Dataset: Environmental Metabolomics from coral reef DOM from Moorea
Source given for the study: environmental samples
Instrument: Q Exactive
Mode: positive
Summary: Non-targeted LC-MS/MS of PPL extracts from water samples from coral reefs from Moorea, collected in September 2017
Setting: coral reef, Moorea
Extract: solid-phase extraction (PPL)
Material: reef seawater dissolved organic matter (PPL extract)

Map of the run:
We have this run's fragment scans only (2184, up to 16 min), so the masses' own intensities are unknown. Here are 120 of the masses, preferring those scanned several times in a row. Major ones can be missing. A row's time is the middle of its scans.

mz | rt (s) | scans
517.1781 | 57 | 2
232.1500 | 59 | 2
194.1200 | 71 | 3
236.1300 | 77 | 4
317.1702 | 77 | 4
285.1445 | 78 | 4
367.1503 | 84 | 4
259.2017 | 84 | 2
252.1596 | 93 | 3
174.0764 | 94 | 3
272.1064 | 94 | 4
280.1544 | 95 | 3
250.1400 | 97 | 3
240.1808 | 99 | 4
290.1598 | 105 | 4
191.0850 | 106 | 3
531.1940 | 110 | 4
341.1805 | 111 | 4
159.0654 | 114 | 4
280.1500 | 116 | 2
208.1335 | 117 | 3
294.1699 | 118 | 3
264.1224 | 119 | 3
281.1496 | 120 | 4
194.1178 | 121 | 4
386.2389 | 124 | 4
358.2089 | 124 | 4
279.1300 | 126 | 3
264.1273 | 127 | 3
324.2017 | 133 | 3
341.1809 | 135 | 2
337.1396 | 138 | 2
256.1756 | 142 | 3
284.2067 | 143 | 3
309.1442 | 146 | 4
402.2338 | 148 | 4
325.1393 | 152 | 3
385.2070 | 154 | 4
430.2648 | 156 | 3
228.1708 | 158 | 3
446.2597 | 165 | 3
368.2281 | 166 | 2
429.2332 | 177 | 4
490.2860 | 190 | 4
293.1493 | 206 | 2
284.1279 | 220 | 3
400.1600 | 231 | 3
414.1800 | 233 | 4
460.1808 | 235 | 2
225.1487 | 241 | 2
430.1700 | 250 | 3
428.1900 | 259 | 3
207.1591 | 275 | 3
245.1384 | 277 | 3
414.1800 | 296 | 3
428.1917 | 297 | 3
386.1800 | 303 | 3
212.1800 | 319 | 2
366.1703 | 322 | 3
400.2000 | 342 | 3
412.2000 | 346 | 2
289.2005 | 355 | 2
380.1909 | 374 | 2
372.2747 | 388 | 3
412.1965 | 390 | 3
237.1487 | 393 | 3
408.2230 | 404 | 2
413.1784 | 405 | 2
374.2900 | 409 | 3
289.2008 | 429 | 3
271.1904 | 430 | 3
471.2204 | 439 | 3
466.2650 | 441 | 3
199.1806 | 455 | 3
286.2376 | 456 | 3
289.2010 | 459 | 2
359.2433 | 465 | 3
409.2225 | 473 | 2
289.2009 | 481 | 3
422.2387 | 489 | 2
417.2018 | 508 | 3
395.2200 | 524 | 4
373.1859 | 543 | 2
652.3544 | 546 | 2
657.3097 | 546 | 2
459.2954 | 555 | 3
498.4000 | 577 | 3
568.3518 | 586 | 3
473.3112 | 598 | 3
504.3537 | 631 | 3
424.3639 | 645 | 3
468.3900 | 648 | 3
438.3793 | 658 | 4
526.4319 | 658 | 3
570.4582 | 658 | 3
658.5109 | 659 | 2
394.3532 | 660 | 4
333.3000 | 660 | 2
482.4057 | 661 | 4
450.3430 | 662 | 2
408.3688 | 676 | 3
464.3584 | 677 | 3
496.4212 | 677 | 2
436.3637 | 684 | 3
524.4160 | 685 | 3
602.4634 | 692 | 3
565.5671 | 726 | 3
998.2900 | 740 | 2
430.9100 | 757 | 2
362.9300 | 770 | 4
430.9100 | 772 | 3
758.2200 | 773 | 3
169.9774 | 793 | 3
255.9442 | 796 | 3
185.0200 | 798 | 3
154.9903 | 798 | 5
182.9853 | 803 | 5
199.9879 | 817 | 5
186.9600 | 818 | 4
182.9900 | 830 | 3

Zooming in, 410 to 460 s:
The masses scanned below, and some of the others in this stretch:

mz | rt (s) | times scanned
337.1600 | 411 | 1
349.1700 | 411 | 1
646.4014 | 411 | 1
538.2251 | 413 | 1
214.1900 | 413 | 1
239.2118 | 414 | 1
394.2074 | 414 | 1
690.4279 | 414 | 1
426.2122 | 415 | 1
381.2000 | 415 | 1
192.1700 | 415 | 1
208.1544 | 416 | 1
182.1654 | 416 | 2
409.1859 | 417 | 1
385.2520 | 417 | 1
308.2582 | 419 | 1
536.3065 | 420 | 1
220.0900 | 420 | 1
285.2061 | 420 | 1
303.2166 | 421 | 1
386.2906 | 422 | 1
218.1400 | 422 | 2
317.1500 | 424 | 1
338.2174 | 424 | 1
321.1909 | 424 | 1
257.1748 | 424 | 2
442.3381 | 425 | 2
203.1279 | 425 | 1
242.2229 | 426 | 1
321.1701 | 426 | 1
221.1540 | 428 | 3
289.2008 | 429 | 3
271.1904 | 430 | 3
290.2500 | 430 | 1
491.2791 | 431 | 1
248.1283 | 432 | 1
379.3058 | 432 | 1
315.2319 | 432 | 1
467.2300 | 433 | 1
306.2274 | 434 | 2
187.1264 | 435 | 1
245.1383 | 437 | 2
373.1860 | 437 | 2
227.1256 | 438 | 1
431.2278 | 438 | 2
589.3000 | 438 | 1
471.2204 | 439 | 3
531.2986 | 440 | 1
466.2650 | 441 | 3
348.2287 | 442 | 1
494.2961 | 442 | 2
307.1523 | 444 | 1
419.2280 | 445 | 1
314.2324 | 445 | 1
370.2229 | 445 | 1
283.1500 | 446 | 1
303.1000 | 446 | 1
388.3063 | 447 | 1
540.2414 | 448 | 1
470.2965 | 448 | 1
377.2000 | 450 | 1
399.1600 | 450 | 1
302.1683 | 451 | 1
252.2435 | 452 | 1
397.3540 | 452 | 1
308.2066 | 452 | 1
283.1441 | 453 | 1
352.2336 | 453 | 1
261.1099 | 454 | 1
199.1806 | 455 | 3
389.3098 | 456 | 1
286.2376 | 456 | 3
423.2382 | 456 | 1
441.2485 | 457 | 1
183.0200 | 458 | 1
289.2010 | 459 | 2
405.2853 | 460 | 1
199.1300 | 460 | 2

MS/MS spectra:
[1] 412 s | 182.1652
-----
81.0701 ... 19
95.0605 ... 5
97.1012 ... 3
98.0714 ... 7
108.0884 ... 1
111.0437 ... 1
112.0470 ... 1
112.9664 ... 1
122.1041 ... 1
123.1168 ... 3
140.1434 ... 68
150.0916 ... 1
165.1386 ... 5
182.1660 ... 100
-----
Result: Ion formula C10H20N3+; adduct and structure open. Confidence 1.00.
Peak assignments: 81.0701 C6H9+ (loss of C4H11N3); 95.0605 C5H7N2+ (loss of C5H13N); 97.1012 C7H13+ (loss of C3H7N3); 98.0714 C4H8N3+ (loss of C6H12); 140.1434 C9H18N+ (loss of CH2N2); 165.1386 C10H17N2+ (loss of NH3); 182.1660 C10H20N3+ precursor

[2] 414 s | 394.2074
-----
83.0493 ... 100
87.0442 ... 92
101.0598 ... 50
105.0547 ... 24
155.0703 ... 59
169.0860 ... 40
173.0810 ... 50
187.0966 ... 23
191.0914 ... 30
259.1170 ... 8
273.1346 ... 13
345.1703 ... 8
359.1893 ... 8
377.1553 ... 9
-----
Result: C17H32NO9+; most likely C17H28O9 as [M+NH4]+. No structure assigned. Confidence 0.99. Class: Carboxylic acids and derivatives.
Peak assignments: 83.0493 C5H7O+; 87.0442 C4H7O2+; 101.0598 C5H9O2+; 105.0547 C4H9O3+; 155.0703 C8H11O3+; 169.0860 C9H13O3+; 173.0810 C8H13O4+; 187.0966 C9H15O4+; 191.0914 C8H15O5+; 259.1170 C12H19O6+ (loss of C5H13NO3)
Ranked candidates for C17H28O9 [M+NH4]+: CCC(O)CC(=O)OC(C)CC(=O)OC(C)CC(=O)OC(C)CC(=O)O (in silico), p=0.09; COC(=O)CC(C)OC(=O)CC(C)OC(=O)CC(C)OC(=O)CC(C)O (in silico), p=0.03; none of these, p=0.88

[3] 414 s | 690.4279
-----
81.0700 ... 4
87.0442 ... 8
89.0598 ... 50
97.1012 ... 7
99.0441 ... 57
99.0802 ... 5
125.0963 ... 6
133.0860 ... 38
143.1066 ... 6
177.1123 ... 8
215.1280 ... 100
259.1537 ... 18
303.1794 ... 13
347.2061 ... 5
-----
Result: C31H64NO15+; most likely C31H60O15 as [M+NH4]+. No structure assigned. Confidence 0.94.
Peak assignments: 81.0700 C6H9+; 87.0442 C4H7O2+; 89.0598 C4H9O2+; 97.1012 C7H13+; 99.0441 C5H7O2+; 99.0802 C6H11O+; 125.0963 C8H13O+; 133.0860 C6H13O3+; 143.1066 C8H15O2+; 177.1123 C8H17O4+; 215.1280 C11H19O4+; 259.1537 C13H23O5+; 303.1794 C15H27O6+; 347.2061 C17H31O7+
Ranked candidates for C31H60O15 [M+NH4]+: O=C(O)CCCCCCCC(=O)OCCOCCOCCOCCOCCOCCOCCOCCOCCOCCOCCO (in silico), p=0.20; none of these, p=0.80

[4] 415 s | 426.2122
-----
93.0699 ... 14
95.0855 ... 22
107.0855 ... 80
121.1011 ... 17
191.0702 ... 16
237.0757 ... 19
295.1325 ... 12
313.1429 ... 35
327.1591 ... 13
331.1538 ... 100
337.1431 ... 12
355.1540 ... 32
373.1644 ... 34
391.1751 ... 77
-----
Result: C21H32NO8+; most likely C21H28O8 as [M+NH4]+. No structure assigned. Confidence 0.99.
Peak assignments: 93.0699 C7H9+; 95.0855 C7H11+; 107.0855 C8H11+; 121.1011 C9H13+; 191.0702 C11H11O3+; 237.0757 C12H13O5+ (loss of C9H19NO3); 295.1325 C19H19O3+; 313.1429 C19H21O4+; 327.1591 C20H23O4+; 331.1538 C19H23O5+; 337.1431 C21H21O4+; 355.1540 C21H23O5+; 373.1644 C21H25O6+ (loss of 2 H2O + NH3); 391.1751 C21H27O7+ (loss of H2O + NH3)

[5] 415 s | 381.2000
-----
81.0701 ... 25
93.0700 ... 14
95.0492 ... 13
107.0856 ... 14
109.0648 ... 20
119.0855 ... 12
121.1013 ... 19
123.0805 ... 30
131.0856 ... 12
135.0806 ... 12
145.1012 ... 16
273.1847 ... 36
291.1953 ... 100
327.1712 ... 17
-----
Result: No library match. No confident formula. Fragments with one fitting formula: 145.1012 C11H13+, 135.0806 C9H11O+, 131.0856 C10H11+, 123.0805 C8H11O+, 121.1013 C9H13+, 119.0855 C9H11+, 109.0648 C7H9O+, 107.0856 C8H11+, 95.0492 C6H7O+, 93.0700 C7H9+, 81.0701 C6H9+.

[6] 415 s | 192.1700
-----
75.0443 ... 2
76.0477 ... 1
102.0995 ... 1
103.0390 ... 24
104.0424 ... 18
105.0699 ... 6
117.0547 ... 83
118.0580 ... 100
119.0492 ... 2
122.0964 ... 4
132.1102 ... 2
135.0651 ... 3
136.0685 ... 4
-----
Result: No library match. No confident formula.

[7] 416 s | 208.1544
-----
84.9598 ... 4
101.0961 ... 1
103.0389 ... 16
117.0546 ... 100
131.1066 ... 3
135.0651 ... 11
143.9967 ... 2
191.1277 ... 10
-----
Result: C9H22NO4+; most likely C9H18O4 as [M+NH4]+. No structure assigned. Some main peaks are unassigned, so the spectrum may be mixed.

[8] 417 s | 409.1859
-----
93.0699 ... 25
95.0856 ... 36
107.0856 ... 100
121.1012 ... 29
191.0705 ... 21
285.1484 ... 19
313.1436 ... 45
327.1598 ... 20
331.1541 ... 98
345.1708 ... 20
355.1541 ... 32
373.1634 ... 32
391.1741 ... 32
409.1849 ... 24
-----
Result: Appears at about the same time as scan 4, and the two masses fit one molecule, C21H28O8, as [M+NH4]+ there and [M+H]+ here. The ion is then C21H29O8+.
Peak assignments: 93.0699 C7H9+; 95.0856 C7H11+; 107.0856 C8H11+; 121.1012 C9H13+; 191.0705 C11H11O3+; 285.1484 C18H21O3+ (loss of C3H8O5); 313.1436 C19H21O4+; 327.1598 C20H23O4+; 331.1541 C19H23O5+ (loss of C2H6O3); 345.1708 C20H25O5+ (loss of CH2O2 + H2O); 355.1541 C21H23O5+ (loss of 3 H2O); 391.1741 C21H27O7+ (loss of H2O); 409.1849 C21H29O8+ precursor

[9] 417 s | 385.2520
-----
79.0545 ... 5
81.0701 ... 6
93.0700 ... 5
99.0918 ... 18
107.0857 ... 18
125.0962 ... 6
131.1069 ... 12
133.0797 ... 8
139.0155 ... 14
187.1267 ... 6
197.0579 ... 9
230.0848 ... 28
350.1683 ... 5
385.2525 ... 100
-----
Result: C20H37N2O3S+; most likely C20H36N2O3S as [M+H]+. No structure assigned. A better scan would help confirm this. Confidence 0.86.
Peak assignments: 79.0545 C6H7+; 81.0701 C6H9+; 93.0700 C7H9+; 99.0918 C5H11N2+; 107.0857 C8H11+; 125.0962 C8H13O+; 131.1069 C7H15O2+; 133.0797 C5H13N2S+; 187.1267 C9H19N2S+ (loss of C11H18O3); 230.0848 C10H16NO3S+ (loss of C10H21N); 385.2525 C20H37N2O3S+ precursor

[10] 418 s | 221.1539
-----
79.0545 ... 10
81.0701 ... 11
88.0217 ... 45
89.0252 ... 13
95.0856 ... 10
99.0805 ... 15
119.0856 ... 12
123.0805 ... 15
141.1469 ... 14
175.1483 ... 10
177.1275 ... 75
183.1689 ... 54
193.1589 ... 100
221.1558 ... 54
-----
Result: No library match. No confident formula. Losses from the precursor: CO to 193.1589, CH2O2 to 175.1483. Fragments with one fitting formula: 123.0805 C8H11O+, 119.0856 C9H11+, 99.0805 C6H11O+, 95.0856 C7H11+, 81.0701 C6H9+, 79.0545 C6H7+.

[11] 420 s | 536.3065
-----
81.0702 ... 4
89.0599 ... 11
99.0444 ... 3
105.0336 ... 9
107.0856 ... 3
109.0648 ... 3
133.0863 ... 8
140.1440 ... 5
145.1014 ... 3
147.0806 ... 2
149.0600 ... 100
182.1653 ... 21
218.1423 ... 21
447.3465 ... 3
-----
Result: [M+NH4]+ of C25H42O11; best candidate, uncertain: O=C(OCCOCCOCCOCCOCCOCCOCCOCCOCCO)c1ccccc1. Confidence 0.62.
Peak assignments: 89.0599 C4H9O2+; 105.0336 C7H5O+; 133.0863 C6H13O3+; 149.0600 C9H9O2+
Ranked candidates for C25H42O11 [M+NH4]+: O=C(OCCOCCOCCOCCOCCOCCOCCOCCOCCO)c1ccccc1, p=0.62; none of these, p=0.38

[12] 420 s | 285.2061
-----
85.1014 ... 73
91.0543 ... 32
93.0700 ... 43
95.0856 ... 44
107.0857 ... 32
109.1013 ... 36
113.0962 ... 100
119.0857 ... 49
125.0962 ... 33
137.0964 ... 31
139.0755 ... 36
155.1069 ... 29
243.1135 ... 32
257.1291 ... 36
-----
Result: Ion formula C16H29O4+; adduct and structure open. Confidence 1.00.
Peak assignments: 85.1014 C6H13+; 91.0543 C7H7+; 93.0700 C7H9+ (loss of C9H20O4); 95.0856 C7H11+ (loss of C9H18O4); 107.0857 C8H11+ (loss of C8H18O4); 109.1013 C8H13+ (loss of C8H16O4); 113.0962 C7H13O+ (loss of C9H16O3); 119.0857 C9H11+; 125.0962 C8H13O+ (loss of C8H16O3); 137.0964 C9H13O+ (loss of C7H16O3); 139.0755 C8H11O2+ (loss of C8H18O2); 155.1069 C9H15O2+ (loss of C7H14O2)

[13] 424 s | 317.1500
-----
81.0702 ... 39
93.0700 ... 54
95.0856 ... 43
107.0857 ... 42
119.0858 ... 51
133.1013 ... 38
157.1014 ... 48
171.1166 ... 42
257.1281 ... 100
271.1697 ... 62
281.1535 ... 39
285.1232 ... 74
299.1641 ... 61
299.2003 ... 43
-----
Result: C17H21N2O4+; most likely C17H20N2O4 as [M+H]+. No structure assigned. A better scan would help confirm this. Confidence 0.83.
Peak assignments: 81.0702 C6H9+; 93.0700 C7H9+; 95.0856 C7H11+; 107.0857 C8H11+; 119.0858 C9H11+ (loss of C8H10N2O4); 133.1013 C10H13+ (loss of C7H8N2O4); 157.1014 C12H13+ (loss of C5H8N2O4); 171.1166 C13H15+ (loss of C4H6N2O4); 257.1281 C15H17N2O2+ (loss of C2H4O2); 285.1232 C16H17N2O3+ (loss of CH4O)

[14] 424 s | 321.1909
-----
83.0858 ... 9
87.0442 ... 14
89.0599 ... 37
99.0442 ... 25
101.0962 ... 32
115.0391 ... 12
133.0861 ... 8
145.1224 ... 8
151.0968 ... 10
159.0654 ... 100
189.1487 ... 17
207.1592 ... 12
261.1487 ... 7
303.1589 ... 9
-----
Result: C15H29O7+; most likely C15H28O7 as [M+H]+. No structure assigned. Confidence 0.98.
Peak assignments: 83.0858 C6H11+; 87.0442 C4H7O2+; 89.0599 C4H9O2+; 99.0442 C5H7O2+; 101.0962 C6H13O+; 115.0391 C5H7O3+; 133.0861 C6H13O3+ (loss of C9H16O4); 145.1224 C8H17O2+ (loss of C7H12O5); 151.0968 C6H15O4+ (loss of C9H14O3); 159.0654 C7H11O4+ (loss of C8H18O3); 189.1487 C10H21O3+ (loss of C5H8O4); 207.1592 C10H23O4+ (loss of C5H6O3)

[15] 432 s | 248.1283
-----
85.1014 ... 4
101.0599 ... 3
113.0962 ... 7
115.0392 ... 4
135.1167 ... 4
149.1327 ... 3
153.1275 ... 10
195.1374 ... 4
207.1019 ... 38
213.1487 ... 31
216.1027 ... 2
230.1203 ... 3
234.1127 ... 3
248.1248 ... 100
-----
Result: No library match. No confident formula. Fragments with one fitting formula: 153.1275 C10H17O+, 149.1327 C11H17+, 135.1167 C10H15+, 115.0392 C5H7O3+, 113.0962 C7H13O+, 101.0599 C5H9O2+, 85.1014 C6H13+.

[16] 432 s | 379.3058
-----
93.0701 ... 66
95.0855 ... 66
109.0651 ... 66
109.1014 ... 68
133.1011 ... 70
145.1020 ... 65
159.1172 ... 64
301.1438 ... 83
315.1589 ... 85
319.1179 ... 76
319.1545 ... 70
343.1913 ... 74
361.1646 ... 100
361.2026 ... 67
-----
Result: Best ion formula, uncertain: C20H43O6+. The call may need more than this one scan.

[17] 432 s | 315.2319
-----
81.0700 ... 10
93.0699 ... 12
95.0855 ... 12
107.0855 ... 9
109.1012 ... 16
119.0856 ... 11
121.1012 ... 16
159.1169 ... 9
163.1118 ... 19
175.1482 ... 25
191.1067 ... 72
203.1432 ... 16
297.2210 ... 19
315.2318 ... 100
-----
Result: Ion formula C21H31O2+; adduct and structure open. Confidence 1.00.
Peak assignments: 81.0700 C6H9+; 93.0699 C7H9+; 95.0855 C7H11+; 107.0855 C8H11+; 109.1012 C8H13+; 119.0856 C9H11+ (loss of C12H20O2); 121.1012 C9H13+ (loss of C12H18O2); 159.1169 C12H15+ (loss of C9H16O2); 163.1118 C11H15O+ (loss of C10H16O); 175.1482 C13H19+ (loss of C8H12O2); 191.1067 C12H15O2+ (loss of C9H16); 203.1432 C14H19O+ (loss of C7H12O); 297.2210 C21H29O+ (loss of H2O); 315.2318 C21H31O2+ precursor

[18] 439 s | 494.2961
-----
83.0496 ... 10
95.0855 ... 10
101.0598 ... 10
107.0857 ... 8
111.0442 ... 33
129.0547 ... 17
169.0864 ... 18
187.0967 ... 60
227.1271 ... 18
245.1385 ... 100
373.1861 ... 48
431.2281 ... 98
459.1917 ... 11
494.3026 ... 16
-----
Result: C23H44NO10+; most likely C23H40O10 as [M+NH4]+. No structure assigned. Confidence 0.90.
Peak assignments: 83.0496 C5H7O+; 95.0855 C7H11+; 101.0598 C5H9O2+; 107.0857 C8H11+; 111.0442 C6H7O2+; 129.0547 C6H9O3+; 169.0864 C9H13O3+; 187.0967 C9H15O4+; 227.1271 C12H19O4+; 245.1385 C12H21O5+; 431.2281 C21H35O9+

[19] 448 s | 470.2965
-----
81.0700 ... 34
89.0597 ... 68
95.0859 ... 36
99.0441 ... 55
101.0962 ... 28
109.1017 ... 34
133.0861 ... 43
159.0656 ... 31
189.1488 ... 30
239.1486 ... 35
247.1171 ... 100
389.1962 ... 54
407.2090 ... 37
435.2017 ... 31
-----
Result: Best ion formula, uncertain: C21H44NO10+. Confidence 0.56.
Peak assignments: 81.0700 C6H9+; 89.0597 C4H9O2+; 95.0859 C7H11+; 99.0441 C5H7O2+; 101.0962 C6H13O+; 109.1017 C8H13+; 133.0861 C6H13O3+; 159.0656 C7H11O4+; 189.1488 C10H21O3+; 239.1486 C10H23O6+; 247.1171 C11H19O6+

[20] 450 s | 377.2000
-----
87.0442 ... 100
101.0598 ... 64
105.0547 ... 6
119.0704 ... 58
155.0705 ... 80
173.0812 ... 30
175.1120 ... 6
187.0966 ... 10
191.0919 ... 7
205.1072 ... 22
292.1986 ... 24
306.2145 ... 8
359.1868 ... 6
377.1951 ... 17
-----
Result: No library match. Ranked ion formulas (unconfirmed): C18H33O6S+ 0.15. Fragments with one fitting formula: 173.0812 C8H13O4+, 155.0705 C8H11O3+, 119.0704 C5H11O3+, 105.0547 C4H9O3+, 101.0598 C5H9O2+, 87.0442 C4H7O2+.

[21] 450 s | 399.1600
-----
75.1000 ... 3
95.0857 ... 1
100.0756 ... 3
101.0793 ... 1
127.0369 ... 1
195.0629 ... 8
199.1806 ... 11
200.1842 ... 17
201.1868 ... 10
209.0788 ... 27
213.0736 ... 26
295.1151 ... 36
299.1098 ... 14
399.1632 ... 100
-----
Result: Best ion formula, uncertain: C17H28NaO9+. Confidence 0.79.
Peak assignments: 127.0369 C4H8NaO3+; 195.0629 C8H12NaO4+; 209.0788 C9H14NaO4+ (loss of C8H14O5); 213.0736 C8H14NaO5+ (loss of C9H14O4); 295.1151 C13H20NaO6+ (loss of C4H8O3); 299.1098 C12H20NaO7+ (loss of C5H8O2); 399.1632 C17H28NaO9+ precursor

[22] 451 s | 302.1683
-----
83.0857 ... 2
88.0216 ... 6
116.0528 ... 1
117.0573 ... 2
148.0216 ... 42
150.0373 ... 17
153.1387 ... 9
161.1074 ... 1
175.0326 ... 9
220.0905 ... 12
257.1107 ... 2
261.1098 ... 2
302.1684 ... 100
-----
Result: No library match. Ranked ion formulas (unconfirmed): C17H24N3S+ 0.84. Top candidate: [M+H]+ of C17H23N3S. If C17H24N3S+: fragment formulas: 257.1107 C15H17N2S+, 220.0905 C11H14N3S+, 175.0326 C9H7N2S+, 153.1387 C9H17N2+, 150.0373 C8H8NS+, 148.0216 C8H6NS+, 88.0216 C3H6NS+.

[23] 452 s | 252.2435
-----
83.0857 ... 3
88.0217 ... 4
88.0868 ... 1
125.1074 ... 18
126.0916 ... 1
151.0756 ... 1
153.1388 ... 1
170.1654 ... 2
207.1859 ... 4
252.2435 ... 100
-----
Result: [M+H]+ of C15H29N3; best candidate, uncertain: 2,3-dicyclohexyl-1,1-dimethylguanidine, CN(C)C(=NC1CCCCC1)NC1CCCCC1. Confidence 0.51. Class: Organonitrogen compounds.
Peak assignments: 83.0857 C6H11+ (loss of C9H19N3); 125.1074 C7H13N2+ (loss of C8H17N); 153.1388 C9H17N2+ (loss of C6H13N); 170.1654 C9H20N3+ (loss of C6H10); 207.1859 C13H23N2+ (loss of C2H7N); 252.2435 C15H30N3+ precursor
Ranked candidates for C15H29N3 [M+H]+: 2,3-dicyclohexyl-1,1-dimethylguanidine, CN(C)C(=NC1CCCCC1)NC1CCCCC1, p=0.51; none of these, p=0.49

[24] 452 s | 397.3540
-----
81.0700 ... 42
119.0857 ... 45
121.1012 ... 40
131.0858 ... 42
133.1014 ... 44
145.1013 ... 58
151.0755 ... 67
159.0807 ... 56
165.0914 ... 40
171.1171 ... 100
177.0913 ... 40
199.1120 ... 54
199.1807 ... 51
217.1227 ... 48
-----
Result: Possibly a dimer of the ion at 199.1807. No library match. Ranked ion formulas (unconfirmed): C22H45N4O2+ 0.47. Fragments with one fitting formula: 171.1171 C13H15+, 165.0914 C10H13O2+, 151.0755 C9H11O2+, 145.1013 C11H13+, 133.1014 C10H13+, 131.0858 C10H11+, 121.1012 C9H13+, 119.0857 C9H11+, 81.0700 C6H9+.

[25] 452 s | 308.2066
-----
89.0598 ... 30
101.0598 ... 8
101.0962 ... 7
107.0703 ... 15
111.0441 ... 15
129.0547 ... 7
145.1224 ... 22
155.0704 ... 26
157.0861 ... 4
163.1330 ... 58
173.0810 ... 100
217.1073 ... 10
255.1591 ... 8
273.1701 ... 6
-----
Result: Ion formula C14H30NO6+; adduct and structure open. Confidence 1.00.
Peak assignments: 89.0598 C4H9O2+; 101.0598 C5H9O2+; 101.0962 C6H13O+; 107.0703 C4H11O3+; 111.0441 C6H7O2+; 129.0547 C6H9O3+; 145.1224 C8H17O2+ (loss of C6H13NO4); 155.0704 C8H11O3+; 157.0861 C8H13O3+; 163.1330 C8H19O3+ (loss of C6H11NO3); 255.1591 C14H23O4+ (loss of 2 H2O + NH3); 273.1701 C14H25O5+ (loss of H2O + NH3)

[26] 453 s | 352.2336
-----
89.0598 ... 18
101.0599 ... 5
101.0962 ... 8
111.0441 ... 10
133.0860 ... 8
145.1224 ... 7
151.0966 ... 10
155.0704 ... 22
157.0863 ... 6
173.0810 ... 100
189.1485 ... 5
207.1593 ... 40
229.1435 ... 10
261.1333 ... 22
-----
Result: [M+NH4]+ of C16H30O7; best candidate, uncertain: 6-[2-[2-(2-butoxyethoxy)ethoxy]ethoxy]-6-oxohexanoic acid, CCCCOCCOCCOCCOC(=O)CCCCC(=O)O. Confidence 0.56.
Peak assignments: 89.0598 C4H9O2+; 101.0599 C5H9O2+; 101.0962 C6H13O+; 111.0441 C6H7O2+; 133.0860 C6H13O3+; 145.1224 C8H17O2+; 151.0966 C6H15O4+; 155.0704 C8H11O3+; 157.0863 C8H13O3+; 173.0810 C8H13O4+; 189.1485 C10H21O3+ (loss of C6H13NO4); 207.1593 C10H23O4+ (loss of C6H11NO3)
Ranked candidates for C16H30O7 [M+NH4]+: 6-[2-[2-(2-butoxyethoxy)ethoxy]ethoxy]-6-oxohexanoic acid, CCCCOCCOCCOCCOC(=O)CCCCC(=O)O, p=0.56; none of these, p=0.44

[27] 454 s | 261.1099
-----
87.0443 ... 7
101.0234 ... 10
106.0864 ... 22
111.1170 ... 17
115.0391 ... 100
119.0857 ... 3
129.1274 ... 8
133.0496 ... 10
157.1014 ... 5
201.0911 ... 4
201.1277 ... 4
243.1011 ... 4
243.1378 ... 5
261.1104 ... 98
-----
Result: C13H18NaO4+; most likely C13H18O4 as [M+Na]+. No structure assigned. A better scan would help confirm this. Confidence 0.83.
Peak assignments: 87.0443 C4H7O2+ (loss of C9H11NaO2); 101.0234 C4H5O3+ (loss of C9H13NaO); 111.1170 C8H15+ (loss of C5H3NaO4); 115.0391 C5H7O3+ (loss of C8H11NaO); 133.0496 C5H9O4+ (loss of C8H9Na); 157.1014 C12H13+; 261.1104 C13H18NaO4+ precursor

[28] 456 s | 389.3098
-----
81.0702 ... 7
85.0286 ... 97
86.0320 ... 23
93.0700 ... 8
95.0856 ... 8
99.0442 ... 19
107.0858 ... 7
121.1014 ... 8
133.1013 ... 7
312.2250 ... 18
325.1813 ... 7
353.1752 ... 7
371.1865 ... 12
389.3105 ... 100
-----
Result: Best ion formula, uncertain: C21H42NO5+. The selected precursor is its M+1 isotope peak. Confidence 0.83.

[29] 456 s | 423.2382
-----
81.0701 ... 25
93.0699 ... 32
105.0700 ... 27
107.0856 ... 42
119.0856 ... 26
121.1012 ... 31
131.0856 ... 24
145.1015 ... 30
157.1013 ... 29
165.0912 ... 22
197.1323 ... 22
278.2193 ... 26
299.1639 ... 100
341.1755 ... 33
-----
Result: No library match. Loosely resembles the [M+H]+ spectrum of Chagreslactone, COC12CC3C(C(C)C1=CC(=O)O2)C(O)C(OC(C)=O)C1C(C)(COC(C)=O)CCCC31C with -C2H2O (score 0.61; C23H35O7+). No confident formula. Fragments with one fitting formula: 165.0912 C10H13O2+, 157.1013 C12H13+, 145.1015 C11H13+, 131.0856 C10H11+, 121.1012 C9H13+, 119.0856 C9H11+, 107.0856 C8H11+, 105.0700 C8H9+, 93.0699 C7H9+, 81.0701 C6H9+.

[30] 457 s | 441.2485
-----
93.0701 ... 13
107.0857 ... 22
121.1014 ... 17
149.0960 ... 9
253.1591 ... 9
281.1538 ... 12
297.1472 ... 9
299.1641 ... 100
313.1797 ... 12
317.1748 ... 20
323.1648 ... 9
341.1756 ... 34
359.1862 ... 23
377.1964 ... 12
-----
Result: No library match. No confident formula. Fragments with one fitting formula: 149.0960 C10H13O+, 121.1014 C9H13+, 107.0857 C8H11+, 93.0701 C7H9+.

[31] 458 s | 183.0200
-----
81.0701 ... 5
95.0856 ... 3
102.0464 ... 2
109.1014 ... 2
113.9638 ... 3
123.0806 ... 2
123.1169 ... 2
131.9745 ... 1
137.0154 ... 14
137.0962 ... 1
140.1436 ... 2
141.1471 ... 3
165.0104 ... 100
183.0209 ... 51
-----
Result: C9H8ClO2+; most likely C9H7ClO2 as [M+H]+. No structure assigned. Confidence 0.88.
Peak assignments: 137.0154 C8H6Cl+ (loss of CH2O2); 165.0104 C9H6ClO+ (loss of H2O); 183.0209 C9H8ClO2+ precursor
Ranked candidates for C9H7ClO2 [M+H]+: 4-chlorocinnamic acid, O=C(O)C=Cc1ccc(Cl)cc1, p=0.28; 3-(2-chlorophenyl)prop-2-enoic acid, O=C(O)C=Cc1ccccc1Cl, p=0.06; 6-chloro-3-methyl-3H-2-benzofuran-1-one, CC1OC(=O)c2cc(Cl)ccc21, p=0.04; 3-(3-chlorophenyl)prop-2-enoic acid, O=C(O)C=Cc1cccc(Cl)c1, p=0.03; none of these, p=0.59

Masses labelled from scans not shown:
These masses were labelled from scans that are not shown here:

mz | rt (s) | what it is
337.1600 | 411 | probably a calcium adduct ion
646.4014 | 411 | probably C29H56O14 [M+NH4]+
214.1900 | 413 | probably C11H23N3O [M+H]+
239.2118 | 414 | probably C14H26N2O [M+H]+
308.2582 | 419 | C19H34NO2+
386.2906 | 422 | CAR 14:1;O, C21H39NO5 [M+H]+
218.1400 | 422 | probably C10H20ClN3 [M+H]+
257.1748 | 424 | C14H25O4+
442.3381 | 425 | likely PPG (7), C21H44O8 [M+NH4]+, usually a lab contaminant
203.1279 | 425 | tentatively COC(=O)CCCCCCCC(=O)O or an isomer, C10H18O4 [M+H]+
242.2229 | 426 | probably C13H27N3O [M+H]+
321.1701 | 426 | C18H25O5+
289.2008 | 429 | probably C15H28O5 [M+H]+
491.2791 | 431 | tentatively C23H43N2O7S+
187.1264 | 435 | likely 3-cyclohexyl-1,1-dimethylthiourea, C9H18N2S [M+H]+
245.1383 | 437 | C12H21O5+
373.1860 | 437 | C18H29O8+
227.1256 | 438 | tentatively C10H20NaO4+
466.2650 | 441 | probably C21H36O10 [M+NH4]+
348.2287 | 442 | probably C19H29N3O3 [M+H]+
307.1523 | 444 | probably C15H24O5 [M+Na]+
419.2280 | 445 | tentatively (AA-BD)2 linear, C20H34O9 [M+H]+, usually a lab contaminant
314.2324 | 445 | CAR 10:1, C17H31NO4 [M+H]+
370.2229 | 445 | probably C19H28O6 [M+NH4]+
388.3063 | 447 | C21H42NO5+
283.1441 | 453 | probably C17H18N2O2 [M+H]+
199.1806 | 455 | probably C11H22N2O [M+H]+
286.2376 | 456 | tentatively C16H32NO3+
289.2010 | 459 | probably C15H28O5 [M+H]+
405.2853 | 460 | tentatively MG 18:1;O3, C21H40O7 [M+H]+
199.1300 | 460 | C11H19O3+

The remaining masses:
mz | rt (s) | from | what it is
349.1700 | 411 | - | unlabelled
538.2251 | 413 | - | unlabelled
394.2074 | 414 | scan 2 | probably C17H28O9 [M+NH4]+
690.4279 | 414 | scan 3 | probably C31H60O15 [M+NH4]+
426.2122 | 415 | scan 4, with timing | probably [M+NH4]+ of the molecule that gives 409.1859 (C21H28O8)
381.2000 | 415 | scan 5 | unlabelled
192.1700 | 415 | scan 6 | unlabelled
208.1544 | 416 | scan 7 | probably C9H18O4 [M+NH4]+ (the spectrum may be mixed)
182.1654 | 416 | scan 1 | C10H20N3+
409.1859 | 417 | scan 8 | probably C21H28O8 [M+H]+
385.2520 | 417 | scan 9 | probably C20H36N2O3S [M+H]+
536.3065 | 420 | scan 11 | tentatively O=C(OCCOCCOCCOCCOCCOCCOCCOCCOCCO)c1ccccc1, C25H42O11 [M+NH4]+, usually a lab contaminant
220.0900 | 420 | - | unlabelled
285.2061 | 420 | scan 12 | C16H29O4+
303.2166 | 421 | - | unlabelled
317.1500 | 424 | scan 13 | probably C17H20N2O4 [M+H]+
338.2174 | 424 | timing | probably [M+NH4]+ of the molecule that gives 321.1909 (C15H28O7)
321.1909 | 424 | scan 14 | probably C15H28O7 [M+H]+
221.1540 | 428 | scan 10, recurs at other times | unlabelled (perhaps background, or a peak's tail)
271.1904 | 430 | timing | probably [M+H-H2O]+ of the molecule that gives 289.2008 (C15H28O5)
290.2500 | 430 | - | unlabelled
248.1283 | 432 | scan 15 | unlabelled
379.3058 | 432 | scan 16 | tentatively C20H43O6+
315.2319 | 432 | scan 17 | C21H31O2+
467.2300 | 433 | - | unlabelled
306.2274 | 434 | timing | probably [M+NH4]+ of the molecule that gives 289.2008 (C15H28O5)
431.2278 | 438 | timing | probably [M+H-H2O]+ of the molecule that gives 466.2650 (C21H36O10)
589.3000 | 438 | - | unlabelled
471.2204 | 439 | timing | probably [M+Na]+ of the molecule that gives 466.2650 (C21H36O10)
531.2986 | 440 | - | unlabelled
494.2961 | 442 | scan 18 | probably C23H40O10 [M+NH4]+
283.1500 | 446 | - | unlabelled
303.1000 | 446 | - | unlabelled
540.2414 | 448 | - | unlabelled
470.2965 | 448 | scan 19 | tentatively C21H44NO10+
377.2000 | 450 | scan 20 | unlabelled
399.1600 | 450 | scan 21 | tentatively C17H28NaO9+
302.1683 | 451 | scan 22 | unlabelled
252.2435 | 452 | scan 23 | tentatively 2,3-dicyclohexyl-1,1-dimethylguanidine, C15H29N3 [M+H]+, usually a lab contaminant
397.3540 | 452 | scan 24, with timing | probably [2M+H]+ of the molecule that gives 199.1806 (C11H22N2O)
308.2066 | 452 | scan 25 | C14H30NO6+
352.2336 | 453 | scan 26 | tentatively 6-[2-[2-(2-butoxyethoxy)ethoxy]ethoxy]-6-oxohexanoic acid, C16H30O7 [M+NH4]+, usually a lab contaminant
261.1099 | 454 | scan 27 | probably C13H18O4 [M+Na]+
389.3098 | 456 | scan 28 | perhaps an isotope peak of C21H42NO5+
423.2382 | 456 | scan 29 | unlabelled
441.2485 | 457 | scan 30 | unlabelled
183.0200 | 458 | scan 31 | probably C9H7ClO2 [M+H]+

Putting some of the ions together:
- At 417 s, 2 masses probably come from one molecule, C21H28O8: 409.1859 [M+H]+ and 426.2122 [M+NH4]+.
- At 424 s, 2 masses probably come from one molecule, C15H28O7: 321.1909 [M+H]+ and 338.2174 [M+NH4]+.
- At 429 s, 3 masses probably come from one molecule, C15H28O5: 289.2008 [M+H]+, 306.2274 [M+NH4]+ and 271.1904 [M+H-H2O]+.
- At 441 s, 3 masses probably come from one molecule, C21H36O10: 466.2650 [M+NH4]+, 471.2204 [M+Na]+ and 431.2278 [M+H-H2O]+.
- At 455 s, 2 masses probably come from one molecule, C11H22N2O: 199.1806 [M+H]+ and 397.3540 [2M+H]+.